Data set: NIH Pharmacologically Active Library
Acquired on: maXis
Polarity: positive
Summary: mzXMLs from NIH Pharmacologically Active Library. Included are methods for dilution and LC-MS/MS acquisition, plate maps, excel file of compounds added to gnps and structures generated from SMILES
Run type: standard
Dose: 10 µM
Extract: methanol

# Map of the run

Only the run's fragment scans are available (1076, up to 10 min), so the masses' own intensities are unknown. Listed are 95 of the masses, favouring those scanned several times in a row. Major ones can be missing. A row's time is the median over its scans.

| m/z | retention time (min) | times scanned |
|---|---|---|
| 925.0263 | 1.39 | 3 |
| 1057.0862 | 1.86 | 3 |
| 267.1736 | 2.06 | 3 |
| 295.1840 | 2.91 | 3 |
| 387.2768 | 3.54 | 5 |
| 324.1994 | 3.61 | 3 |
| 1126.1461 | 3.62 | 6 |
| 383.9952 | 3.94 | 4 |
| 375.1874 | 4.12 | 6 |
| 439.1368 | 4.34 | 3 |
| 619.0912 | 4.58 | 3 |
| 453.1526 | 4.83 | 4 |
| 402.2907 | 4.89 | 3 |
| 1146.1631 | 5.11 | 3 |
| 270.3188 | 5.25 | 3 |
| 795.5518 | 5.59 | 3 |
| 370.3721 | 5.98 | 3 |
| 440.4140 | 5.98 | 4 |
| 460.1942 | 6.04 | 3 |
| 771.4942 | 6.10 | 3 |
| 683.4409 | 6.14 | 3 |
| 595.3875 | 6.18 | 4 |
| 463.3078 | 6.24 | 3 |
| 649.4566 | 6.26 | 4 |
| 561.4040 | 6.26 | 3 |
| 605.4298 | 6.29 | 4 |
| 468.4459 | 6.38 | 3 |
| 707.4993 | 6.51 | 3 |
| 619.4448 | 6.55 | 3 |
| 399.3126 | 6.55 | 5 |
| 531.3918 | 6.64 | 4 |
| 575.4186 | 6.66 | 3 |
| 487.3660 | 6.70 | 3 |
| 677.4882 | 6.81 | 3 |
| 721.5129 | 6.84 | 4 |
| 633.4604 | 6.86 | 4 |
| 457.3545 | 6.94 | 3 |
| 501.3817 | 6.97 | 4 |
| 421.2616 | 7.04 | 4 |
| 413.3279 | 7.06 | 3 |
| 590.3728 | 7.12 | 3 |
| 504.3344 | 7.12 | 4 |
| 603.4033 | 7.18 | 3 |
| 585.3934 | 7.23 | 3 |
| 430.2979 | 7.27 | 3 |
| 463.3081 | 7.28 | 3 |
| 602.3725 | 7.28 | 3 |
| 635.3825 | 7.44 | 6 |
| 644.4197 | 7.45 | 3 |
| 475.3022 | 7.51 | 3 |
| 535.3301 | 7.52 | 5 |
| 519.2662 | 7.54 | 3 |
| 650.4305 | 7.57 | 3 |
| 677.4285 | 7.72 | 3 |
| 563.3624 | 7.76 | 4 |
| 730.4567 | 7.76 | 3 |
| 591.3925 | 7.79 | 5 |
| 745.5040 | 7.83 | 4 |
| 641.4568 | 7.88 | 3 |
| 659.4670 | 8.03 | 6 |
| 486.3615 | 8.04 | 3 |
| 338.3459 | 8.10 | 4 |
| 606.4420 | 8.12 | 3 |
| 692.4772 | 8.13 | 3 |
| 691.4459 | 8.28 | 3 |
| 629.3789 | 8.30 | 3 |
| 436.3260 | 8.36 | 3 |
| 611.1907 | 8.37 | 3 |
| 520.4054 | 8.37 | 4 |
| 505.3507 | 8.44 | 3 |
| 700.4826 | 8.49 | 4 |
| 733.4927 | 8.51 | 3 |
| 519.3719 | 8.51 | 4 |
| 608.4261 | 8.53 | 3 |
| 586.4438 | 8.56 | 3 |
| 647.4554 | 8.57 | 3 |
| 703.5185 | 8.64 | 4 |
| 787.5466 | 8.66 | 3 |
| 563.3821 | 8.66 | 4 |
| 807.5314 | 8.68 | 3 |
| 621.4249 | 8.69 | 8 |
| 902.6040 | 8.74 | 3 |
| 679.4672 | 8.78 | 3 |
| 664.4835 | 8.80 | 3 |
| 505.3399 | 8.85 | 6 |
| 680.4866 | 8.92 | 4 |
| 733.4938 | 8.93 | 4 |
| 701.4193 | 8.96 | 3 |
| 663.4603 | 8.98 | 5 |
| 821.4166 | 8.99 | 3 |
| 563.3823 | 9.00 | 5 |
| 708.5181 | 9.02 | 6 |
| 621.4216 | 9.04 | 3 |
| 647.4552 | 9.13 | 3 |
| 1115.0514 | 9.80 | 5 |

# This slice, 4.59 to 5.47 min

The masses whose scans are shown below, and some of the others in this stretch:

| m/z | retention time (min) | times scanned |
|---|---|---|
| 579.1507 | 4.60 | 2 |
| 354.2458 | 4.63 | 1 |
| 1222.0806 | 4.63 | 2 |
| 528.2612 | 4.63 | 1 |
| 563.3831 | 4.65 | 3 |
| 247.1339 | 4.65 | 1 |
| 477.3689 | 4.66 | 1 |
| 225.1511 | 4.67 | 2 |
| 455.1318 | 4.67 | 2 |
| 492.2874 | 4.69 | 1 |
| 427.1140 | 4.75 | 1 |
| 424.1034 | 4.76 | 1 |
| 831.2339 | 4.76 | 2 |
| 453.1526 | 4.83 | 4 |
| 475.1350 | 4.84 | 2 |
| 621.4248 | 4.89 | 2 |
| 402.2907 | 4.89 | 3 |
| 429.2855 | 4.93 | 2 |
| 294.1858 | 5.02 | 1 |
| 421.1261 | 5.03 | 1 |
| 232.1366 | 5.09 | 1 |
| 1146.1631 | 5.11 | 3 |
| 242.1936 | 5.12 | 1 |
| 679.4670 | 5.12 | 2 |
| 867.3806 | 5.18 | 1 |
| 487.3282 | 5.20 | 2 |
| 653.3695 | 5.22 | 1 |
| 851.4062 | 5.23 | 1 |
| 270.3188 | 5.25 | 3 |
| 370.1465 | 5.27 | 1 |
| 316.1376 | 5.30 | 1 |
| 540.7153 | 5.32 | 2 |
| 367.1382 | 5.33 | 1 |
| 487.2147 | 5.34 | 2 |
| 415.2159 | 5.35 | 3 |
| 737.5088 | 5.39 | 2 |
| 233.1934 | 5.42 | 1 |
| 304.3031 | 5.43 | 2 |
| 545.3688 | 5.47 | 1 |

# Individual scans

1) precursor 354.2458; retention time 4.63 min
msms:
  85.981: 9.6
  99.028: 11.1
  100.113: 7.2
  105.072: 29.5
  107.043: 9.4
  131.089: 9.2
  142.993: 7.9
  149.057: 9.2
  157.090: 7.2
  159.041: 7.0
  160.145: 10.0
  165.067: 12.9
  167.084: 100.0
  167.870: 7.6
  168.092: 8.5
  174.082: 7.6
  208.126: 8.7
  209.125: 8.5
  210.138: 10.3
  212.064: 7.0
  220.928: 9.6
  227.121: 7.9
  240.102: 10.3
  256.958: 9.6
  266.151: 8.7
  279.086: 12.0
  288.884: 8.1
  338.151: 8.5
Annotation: Likely formula C23H31NO2 ([M+H]+, ion C23H32NO2+). Estimated probability 0.72. Class: Benzene and substituted derivatives.
Ranked candidates for C23H31NO2 [M+H]+:
Proadifen, CCCC(C(=O)OCCN(CC)CC)(c1ccccc1)c1ccccc1: 0.25
Acetylmethadol, CCC(OC(C)=O)C(CC(C)N(C)C)(c1ccccc1)c1ccccc1: 0.20
not listed: 0.55
Assigned peaks:
266.151: C18H20NO+ loss of C5H12O
240.102: C15H14NO2+
167.084: C13H11+
100.113: C6H14N+

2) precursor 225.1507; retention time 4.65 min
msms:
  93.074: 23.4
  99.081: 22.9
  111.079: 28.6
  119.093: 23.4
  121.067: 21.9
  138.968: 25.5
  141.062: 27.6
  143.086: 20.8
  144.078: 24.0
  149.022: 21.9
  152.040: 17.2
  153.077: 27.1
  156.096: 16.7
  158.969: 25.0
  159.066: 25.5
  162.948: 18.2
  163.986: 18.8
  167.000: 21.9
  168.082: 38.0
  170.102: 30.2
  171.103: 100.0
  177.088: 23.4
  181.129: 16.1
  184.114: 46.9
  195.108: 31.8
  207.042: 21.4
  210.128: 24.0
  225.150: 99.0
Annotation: Tentative composition C13H21O3+. This scan alone may not settle the call. Much of the strong signal is not assigned to this ion.

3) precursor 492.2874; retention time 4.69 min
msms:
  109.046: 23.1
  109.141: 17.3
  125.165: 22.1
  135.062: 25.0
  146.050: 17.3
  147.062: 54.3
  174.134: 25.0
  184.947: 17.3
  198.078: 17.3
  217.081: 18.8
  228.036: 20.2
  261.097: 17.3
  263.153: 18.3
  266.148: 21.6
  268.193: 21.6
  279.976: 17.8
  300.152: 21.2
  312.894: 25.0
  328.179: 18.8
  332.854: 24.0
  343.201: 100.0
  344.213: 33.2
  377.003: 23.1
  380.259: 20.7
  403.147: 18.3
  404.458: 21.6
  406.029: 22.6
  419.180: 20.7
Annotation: [M+H]+ of C30H35F2N3O, probably Lidoflazine, Cc1cccc(C)c1NC(=O)CN1CCN(CCCC(c2ccc(F)cc2)c2ccc(F)cc2)CC1. This scan alone may not settle the call. Estimated probability 0.87.
Ranked candidates for C30H35F2N3O [M+H]+:
Lidoflazine, Cc1cccc(C)c1NC(=O)CN1CCN(CCCC(c2ccc(F)cc2)c2ccc(F)cc2)CC1: 0.87
not listed: 0.13
Assigned peaks:
343.201: C25H27O+
266.148: C14H18F2N3+
217.081: C14H11F2+ from *CC(c1ccc(F)cc1)c1ccc(F)cc1
147.062: C7H9F2O+
146.050: C5H6F2N3+

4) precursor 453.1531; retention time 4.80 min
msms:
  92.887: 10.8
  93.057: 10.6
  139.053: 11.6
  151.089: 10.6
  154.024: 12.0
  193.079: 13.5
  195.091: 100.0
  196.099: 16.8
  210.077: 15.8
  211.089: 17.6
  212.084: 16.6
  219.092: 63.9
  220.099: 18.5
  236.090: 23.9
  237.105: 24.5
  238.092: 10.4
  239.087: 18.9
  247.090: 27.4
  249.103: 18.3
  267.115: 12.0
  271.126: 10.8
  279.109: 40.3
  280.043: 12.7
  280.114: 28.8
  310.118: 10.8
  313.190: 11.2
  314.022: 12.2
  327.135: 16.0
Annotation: Tentative composition C24H25N2O5S+. This scan alone may not settle the call. Estimated probability 0.73.
Ranked candidates for C24H24N2O5S [M+H]+:
CCCC(=O)N(c1ccccc1C=Cc1cc[n+]([O-])cc1)S(=O)(=O)c1ccc(OC)cc1: 0.30
not listed: 0.70
Assigned peaks:
280.043: C16H10NO2S+
247.090: C13H15N2OS+
237.105: C12H17N2OS+
236.090: C12H14NO4+
211.089: C10H15N2OS+
195.091: C13H11N2+
193.079: C10H13N2S+
151.089: C5H15N2OS+

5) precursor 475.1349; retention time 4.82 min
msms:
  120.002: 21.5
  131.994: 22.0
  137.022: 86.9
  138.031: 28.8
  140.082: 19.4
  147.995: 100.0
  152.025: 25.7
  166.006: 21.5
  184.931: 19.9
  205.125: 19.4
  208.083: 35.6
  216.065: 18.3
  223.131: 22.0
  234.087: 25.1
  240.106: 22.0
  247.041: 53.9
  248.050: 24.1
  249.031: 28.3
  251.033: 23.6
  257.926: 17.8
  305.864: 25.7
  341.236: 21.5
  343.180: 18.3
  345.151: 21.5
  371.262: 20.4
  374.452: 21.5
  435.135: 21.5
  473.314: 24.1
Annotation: Tentative composition C24H24N2NaO5S+. Another ion of the same compound would help confirm this. Estimated probability 0.69.
Assigned peaks:
240.106: C12H18NO2S+
234.087: C14H13NNaO+
138.031: C8H5NNa+
131.994: C3H2NO5+

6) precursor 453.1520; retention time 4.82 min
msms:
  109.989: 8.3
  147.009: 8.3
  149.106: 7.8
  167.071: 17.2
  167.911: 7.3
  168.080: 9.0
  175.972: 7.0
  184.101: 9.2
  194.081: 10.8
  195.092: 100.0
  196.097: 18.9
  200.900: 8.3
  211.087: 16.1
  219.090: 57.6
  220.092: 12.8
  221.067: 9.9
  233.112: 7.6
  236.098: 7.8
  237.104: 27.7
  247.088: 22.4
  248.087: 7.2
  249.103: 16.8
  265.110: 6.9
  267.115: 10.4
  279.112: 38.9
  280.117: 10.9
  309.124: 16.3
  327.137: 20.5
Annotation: Likely formula C24H24N2O5S ([M+H]+, ion C24H25N2O5S+). Estimated probability 0.74.
Ranked candidates for C24H24N2O5S [M+H]+:
CCCC(=O)N(c1ccccc1C=Cc1cc[n+]([O-])cc1)S(=O)(=O)c1ccc(OC)cc1: 0.48
not listed: 0.52
Assigned peaks:
279.112: C17H15N2O2+
237.104: C12H17N2OS+
219.090: C15H11N2+
211.087: C13H11N2O+
195.092: C13H11N2+
194.081: C10H12NO3+
168.080: C12H10N+
167.071: C9H11O3+
149.106: C9H13N2+
147.009: C5H7O3S+

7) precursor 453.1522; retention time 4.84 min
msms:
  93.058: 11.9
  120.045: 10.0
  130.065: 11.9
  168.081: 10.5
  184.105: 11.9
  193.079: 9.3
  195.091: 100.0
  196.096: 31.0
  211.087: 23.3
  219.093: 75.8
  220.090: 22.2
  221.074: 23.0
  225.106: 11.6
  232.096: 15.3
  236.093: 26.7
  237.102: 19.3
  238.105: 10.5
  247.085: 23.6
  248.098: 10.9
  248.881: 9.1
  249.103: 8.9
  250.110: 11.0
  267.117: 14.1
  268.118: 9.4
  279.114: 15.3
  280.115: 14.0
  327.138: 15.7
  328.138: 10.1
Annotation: Tentative composition C24H25N2O5S+. This scan alone may not settle the call. Estimated probability 0.72.
Ranked candidates for C24H24N2O5S [M+H]+:
CCCC(=O)N(c1ccccc1C=Cc1cc[n+]([O-])cc1)S(=O)(=O)c1ccc(OC)cc1: 0.30
not listed: 0.70
Assigned peaks:
328.138: C19H22NO2S+
247.085: C16H11N2O+
238.105: C12H16NO4+
237.102: C15H13N2O+
232.096: C13H14NO3+
225.106: C11H17N2OS+
221.074: C11H13N2OS+
195.091: C13H11N2+
193.079: C10H13N2S+
168.081: C12H10N+
130.065: C9H8N+
120.045: C7H6NO+

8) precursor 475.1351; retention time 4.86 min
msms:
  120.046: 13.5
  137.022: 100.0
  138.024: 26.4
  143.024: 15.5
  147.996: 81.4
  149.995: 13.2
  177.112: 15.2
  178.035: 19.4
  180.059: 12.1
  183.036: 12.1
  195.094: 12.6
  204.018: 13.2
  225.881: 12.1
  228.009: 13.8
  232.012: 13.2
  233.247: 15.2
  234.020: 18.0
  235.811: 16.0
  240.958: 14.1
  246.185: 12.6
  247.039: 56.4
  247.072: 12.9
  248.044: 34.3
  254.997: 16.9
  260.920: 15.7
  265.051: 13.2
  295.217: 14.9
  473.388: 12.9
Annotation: Elutes with scan 6, and together they fit one molecule, C24H24N2O5S, as [M+H]+ there and [M+Na]+ here. That would make the ion C24H24N2NaO5S+.
Assigned peaks:
183.036: C5H8N2NaO4+
120.046: C4H10NOS+

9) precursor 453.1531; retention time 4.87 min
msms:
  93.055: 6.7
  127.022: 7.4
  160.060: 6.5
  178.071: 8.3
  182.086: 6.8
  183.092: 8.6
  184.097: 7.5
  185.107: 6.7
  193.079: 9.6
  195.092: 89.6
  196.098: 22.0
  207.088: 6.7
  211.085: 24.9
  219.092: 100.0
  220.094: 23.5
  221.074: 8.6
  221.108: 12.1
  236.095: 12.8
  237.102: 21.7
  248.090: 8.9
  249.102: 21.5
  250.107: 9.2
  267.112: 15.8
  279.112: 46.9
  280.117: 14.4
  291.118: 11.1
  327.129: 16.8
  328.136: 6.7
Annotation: Tentative composition C24H25N2O5S+. This scan alone may not settle the call. Estimated probability 0.72.
Ranked candidates for C24H24N2O5S [M+H]+:
CCCC(=O)N(c1ccccc1C=Cc1cc[n+]([O-])cc1)S(=O)(=O)c1ccc(OC)cc1: 0.30
not listed: 0.70
Assigned peaks:
328.136: C19H22NO2S+
279.112: C17H15N2O2+
248.090: C13H14NO4+
221.074: C11H13N2OS+
211.085: C13H11N2O+
195.092: C13H11N2+
193.079: C10H13N2S+
185.107: C12H13N2+
184.097: C9H14NO3+
183.092: C12H11N2+
178.071: C6H12NO5+
160.060: C6H10NO4+
127.022: C6H7OS+
93.055: C3H9O3+

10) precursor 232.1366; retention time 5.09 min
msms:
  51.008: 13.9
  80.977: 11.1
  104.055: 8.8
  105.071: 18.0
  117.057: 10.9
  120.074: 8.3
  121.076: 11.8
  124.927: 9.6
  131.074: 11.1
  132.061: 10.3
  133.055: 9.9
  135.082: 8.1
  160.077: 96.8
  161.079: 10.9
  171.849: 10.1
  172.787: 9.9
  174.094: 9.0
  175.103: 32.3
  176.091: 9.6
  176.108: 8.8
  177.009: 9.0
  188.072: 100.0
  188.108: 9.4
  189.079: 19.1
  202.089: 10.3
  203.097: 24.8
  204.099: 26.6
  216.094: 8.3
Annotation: Tentatively 7-Diethylamino-4-methylcoumarin, CCN(CC)c1ccc2c(C)cc(=O)oc2c1 (C14H17NO2, [M+H]+). Estimated probability 0.61.
Ranked candidates for C14H17NO2 [M+H]+:
7-Diethylamino-4-methylcoumarin, CCN(CC)c1ccc2c(C)cc(=O)oc2c1: 0.61
7-(diethylamino)-3-methylchromen-2-one, CCN(CC)c1ccc2cc(C)c(=O)oc2c1: 0.14
not listed: 0.25
Assigned peaks:
204.099: C12H14NO2+ loss of C2H4
188.108: C12H14NO+ loss of C2H4O
188.072: C11H10NO2+ loss of C3H8
160.077: C10H10NO+ loss of C4H8O
105.071: C8H9+

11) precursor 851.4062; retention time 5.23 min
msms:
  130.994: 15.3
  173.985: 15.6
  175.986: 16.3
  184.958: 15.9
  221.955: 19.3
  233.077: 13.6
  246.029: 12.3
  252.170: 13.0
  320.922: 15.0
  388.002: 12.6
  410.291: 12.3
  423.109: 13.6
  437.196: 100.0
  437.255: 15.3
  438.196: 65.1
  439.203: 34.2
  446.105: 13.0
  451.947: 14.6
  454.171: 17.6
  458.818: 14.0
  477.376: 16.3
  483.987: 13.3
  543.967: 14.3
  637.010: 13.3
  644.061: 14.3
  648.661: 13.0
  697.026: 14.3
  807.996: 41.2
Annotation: Tentative composition C48H60NaO12+. This scan alone may not settle the call. Estimated probability 0.77.
Assigned peaks:
233.077: C11H14NaO4+
130.994: C2H4NaO5+

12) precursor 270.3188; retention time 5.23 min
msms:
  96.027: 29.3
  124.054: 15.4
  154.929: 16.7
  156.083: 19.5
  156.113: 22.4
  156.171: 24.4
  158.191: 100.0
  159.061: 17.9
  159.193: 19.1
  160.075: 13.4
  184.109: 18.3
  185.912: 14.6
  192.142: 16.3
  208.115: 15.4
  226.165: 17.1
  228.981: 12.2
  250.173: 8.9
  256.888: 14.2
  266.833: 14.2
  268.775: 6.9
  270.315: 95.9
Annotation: Tentative composition C18H40N+. This scan alone may not settle the call. Much of the strong signal is not assigned to this ion.

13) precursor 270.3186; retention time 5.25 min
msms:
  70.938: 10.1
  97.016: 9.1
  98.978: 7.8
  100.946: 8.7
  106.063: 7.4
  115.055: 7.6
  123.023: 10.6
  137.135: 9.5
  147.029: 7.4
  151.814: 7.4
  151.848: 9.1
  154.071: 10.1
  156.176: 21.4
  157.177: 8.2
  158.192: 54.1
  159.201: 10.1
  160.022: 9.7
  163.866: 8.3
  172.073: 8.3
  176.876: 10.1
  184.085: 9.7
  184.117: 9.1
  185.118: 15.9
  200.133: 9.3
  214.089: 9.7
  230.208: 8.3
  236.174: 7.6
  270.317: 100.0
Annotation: Tentative composition C18H40N+. This scan alone may not settle the call.

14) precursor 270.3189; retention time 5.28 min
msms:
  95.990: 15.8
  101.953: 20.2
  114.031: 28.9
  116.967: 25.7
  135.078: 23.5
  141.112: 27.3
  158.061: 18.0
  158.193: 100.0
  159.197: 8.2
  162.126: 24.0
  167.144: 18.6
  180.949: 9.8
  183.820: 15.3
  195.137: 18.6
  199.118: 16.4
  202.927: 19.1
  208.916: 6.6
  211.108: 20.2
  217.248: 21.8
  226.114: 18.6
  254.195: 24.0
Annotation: Tentative composition C18H40N+. This scan alone may not settle the call. Much of the strong signal is not assigned to this ion.

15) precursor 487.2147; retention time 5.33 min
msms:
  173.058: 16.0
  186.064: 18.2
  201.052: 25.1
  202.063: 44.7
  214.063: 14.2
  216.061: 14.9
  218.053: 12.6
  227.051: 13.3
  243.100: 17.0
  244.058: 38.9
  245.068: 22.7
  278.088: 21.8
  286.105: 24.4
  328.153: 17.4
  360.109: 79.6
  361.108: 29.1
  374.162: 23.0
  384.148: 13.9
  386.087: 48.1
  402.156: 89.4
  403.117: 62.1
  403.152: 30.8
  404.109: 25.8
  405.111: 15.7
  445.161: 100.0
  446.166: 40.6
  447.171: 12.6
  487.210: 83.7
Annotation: Tentatively CCCn1c(=O)c2nc(-c3ccc(OCC(=O)Nc4ccc(C#N)cc4)cc3)[nH]c2n(CCC)c1=O (C26H26N6O4, [M+H]+). Estimated probability 0.66.
Assigned peaks:
487.210: precursor
445.161: C23H21N6O4+ loss of C3H6
403.117: C20H15N6O4+ loss of C6H12
402.156: C22H20N5O3+ loss of C4H7NO
386.087: C20H12N5O4+
384.148: C22H18N5O2+
374.162: C21H20N5O2+
361.108: C23H13N4O+
278.088: C11H12N5O4+
227.051: C6H7N6O4+
202.063: C15H8N+

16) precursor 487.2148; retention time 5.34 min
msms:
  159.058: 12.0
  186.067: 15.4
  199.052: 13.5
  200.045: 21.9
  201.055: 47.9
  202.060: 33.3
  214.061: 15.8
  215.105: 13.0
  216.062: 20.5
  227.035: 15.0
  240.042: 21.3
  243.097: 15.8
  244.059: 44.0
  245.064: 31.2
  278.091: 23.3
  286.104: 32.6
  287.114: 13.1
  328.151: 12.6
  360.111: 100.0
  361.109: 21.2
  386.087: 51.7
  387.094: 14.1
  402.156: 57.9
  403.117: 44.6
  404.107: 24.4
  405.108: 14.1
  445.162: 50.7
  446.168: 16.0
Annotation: Tentatively CCCn1c(=O)c2nc(-c3ccc(OCC(=O)Nc4ccc(C#N)cc4)cc3)[nH]c2n(CCC)c1=O (C26H26N6O4, [M+H]+). Estimated probability 0.65.
Assigned peaks:
445.162: C23H21N6O4+ loss of C3H6
403.117: C20H15N6O4+ loss of C6H12
402.156: C22H20N5O3+ loss of C4H7NO
386.087: C20H12N5O4+
361.109: C23H13N4O+
328.151: C19H22NO4+
286.104: C16H16NO4+
278.091: C16H12N3O2+
245.064: C11H9N4O3+
243.097: C11H11N6O+
214.061: C11H8N3O2+
202.060: C10H8N3O2+
201.055: C12H9O3+
200.045: C10H6N3O2+
186.067: C10H8N3O+

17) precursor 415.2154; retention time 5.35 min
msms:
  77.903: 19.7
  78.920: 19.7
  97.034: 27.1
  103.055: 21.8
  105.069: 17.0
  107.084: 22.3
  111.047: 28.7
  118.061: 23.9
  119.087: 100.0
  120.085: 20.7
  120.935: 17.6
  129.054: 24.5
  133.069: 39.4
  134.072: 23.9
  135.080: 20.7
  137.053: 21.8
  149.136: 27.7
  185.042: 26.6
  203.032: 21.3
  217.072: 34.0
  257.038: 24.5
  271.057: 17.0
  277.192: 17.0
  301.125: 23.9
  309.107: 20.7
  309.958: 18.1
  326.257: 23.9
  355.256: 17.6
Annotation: Tentative composition C24H31O6+. This scan alone may not settle the call. Much of the strong signal is not assigned to this ion.

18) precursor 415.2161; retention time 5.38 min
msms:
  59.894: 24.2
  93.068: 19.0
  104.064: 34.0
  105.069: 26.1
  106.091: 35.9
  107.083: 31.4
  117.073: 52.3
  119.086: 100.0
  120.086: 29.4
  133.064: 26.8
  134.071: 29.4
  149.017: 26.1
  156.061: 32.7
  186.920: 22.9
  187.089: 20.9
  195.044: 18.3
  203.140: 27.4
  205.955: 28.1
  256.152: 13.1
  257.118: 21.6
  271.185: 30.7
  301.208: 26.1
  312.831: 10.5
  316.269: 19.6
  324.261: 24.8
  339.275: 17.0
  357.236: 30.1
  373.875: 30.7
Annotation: Tentative composition C24H31O6+. This scan alone may not settle the call. Much of the strong signal is not assigned to this ion.

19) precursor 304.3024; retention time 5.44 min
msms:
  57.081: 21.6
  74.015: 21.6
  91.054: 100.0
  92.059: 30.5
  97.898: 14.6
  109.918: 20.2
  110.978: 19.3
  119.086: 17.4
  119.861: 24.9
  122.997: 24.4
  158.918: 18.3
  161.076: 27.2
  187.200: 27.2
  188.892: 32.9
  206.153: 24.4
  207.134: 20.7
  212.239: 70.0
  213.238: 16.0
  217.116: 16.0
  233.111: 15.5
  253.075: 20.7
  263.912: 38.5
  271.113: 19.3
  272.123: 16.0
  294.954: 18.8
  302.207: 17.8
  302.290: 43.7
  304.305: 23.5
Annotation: [M]+ of C21H38N; a weak lead is Benzododecinium, CCCCCCCCCCCC[N+](C)(C)Cc1ccccc1 or something close to it. Much of the strong signal is not assigned to this ion.

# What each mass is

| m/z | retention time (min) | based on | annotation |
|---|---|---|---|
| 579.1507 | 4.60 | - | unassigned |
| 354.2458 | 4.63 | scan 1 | probably C23H31NO2 [M+H]+ |
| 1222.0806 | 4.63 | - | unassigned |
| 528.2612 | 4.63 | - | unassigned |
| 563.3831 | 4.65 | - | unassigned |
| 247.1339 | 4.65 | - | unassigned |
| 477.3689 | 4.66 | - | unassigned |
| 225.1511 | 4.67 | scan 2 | tentatively C13H21O3+ (the spectrum may be mixed) |
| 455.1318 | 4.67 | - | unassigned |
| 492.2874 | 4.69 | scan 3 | likely Lidoflazine, C30H35F2N3O [M+H]+ |
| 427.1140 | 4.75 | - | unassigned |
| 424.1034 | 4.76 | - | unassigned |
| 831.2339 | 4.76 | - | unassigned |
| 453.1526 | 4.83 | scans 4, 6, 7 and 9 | probably C24H24N2O5S [M+H]+ |
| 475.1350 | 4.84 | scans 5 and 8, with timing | probably [M+Na]+ of the molecule that gives 453.1526 (C24H24N2O5S) |
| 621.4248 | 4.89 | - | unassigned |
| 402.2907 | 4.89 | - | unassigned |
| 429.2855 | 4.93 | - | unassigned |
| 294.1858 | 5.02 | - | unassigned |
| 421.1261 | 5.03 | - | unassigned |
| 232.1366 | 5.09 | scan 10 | tentatively 7-Diethylamino-4-methylcoumarin, C14H17NO2 [M+H]+, usually a lab contaminant |
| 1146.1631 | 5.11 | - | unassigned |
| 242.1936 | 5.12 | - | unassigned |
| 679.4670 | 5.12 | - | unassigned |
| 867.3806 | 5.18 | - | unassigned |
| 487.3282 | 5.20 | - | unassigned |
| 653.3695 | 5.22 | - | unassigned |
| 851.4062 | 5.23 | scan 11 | tentatively C48H60NaO12+ |
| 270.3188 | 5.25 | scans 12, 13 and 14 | tentatively C18H40N+ (the spectrum may be mixed) |
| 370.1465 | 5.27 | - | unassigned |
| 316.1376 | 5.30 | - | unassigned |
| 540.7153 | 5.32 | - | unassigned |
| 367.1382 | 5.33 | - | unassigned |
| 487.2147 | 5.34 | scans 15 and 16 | tentatively CCCn1c(=O)c2nc(-c3ccc(OCC(=O)Nc4ccc(C#N)cc4)cc3)[nH]c2n(CCC)c1=O, C26H26N6O4 [M+H]+ |
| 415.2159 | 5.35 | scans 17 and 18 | tentatively C24H31O6+ (the spectrum may be mixed) |
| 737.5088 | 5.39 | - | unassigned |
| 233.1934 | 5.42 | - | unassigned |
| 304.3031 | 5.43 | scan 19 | tentatively Benzododecinium or an isomer, C21H38N [M]+ (the spectrum may be mixed), usually a lab contaminant |
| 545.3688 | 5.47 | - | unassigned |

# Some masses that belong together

- At 4.83 min, 2 masses probably come from one molecule, C24H24N2O5S: 453.1526 [M+H]+ and 475.1350 [M+Na]+.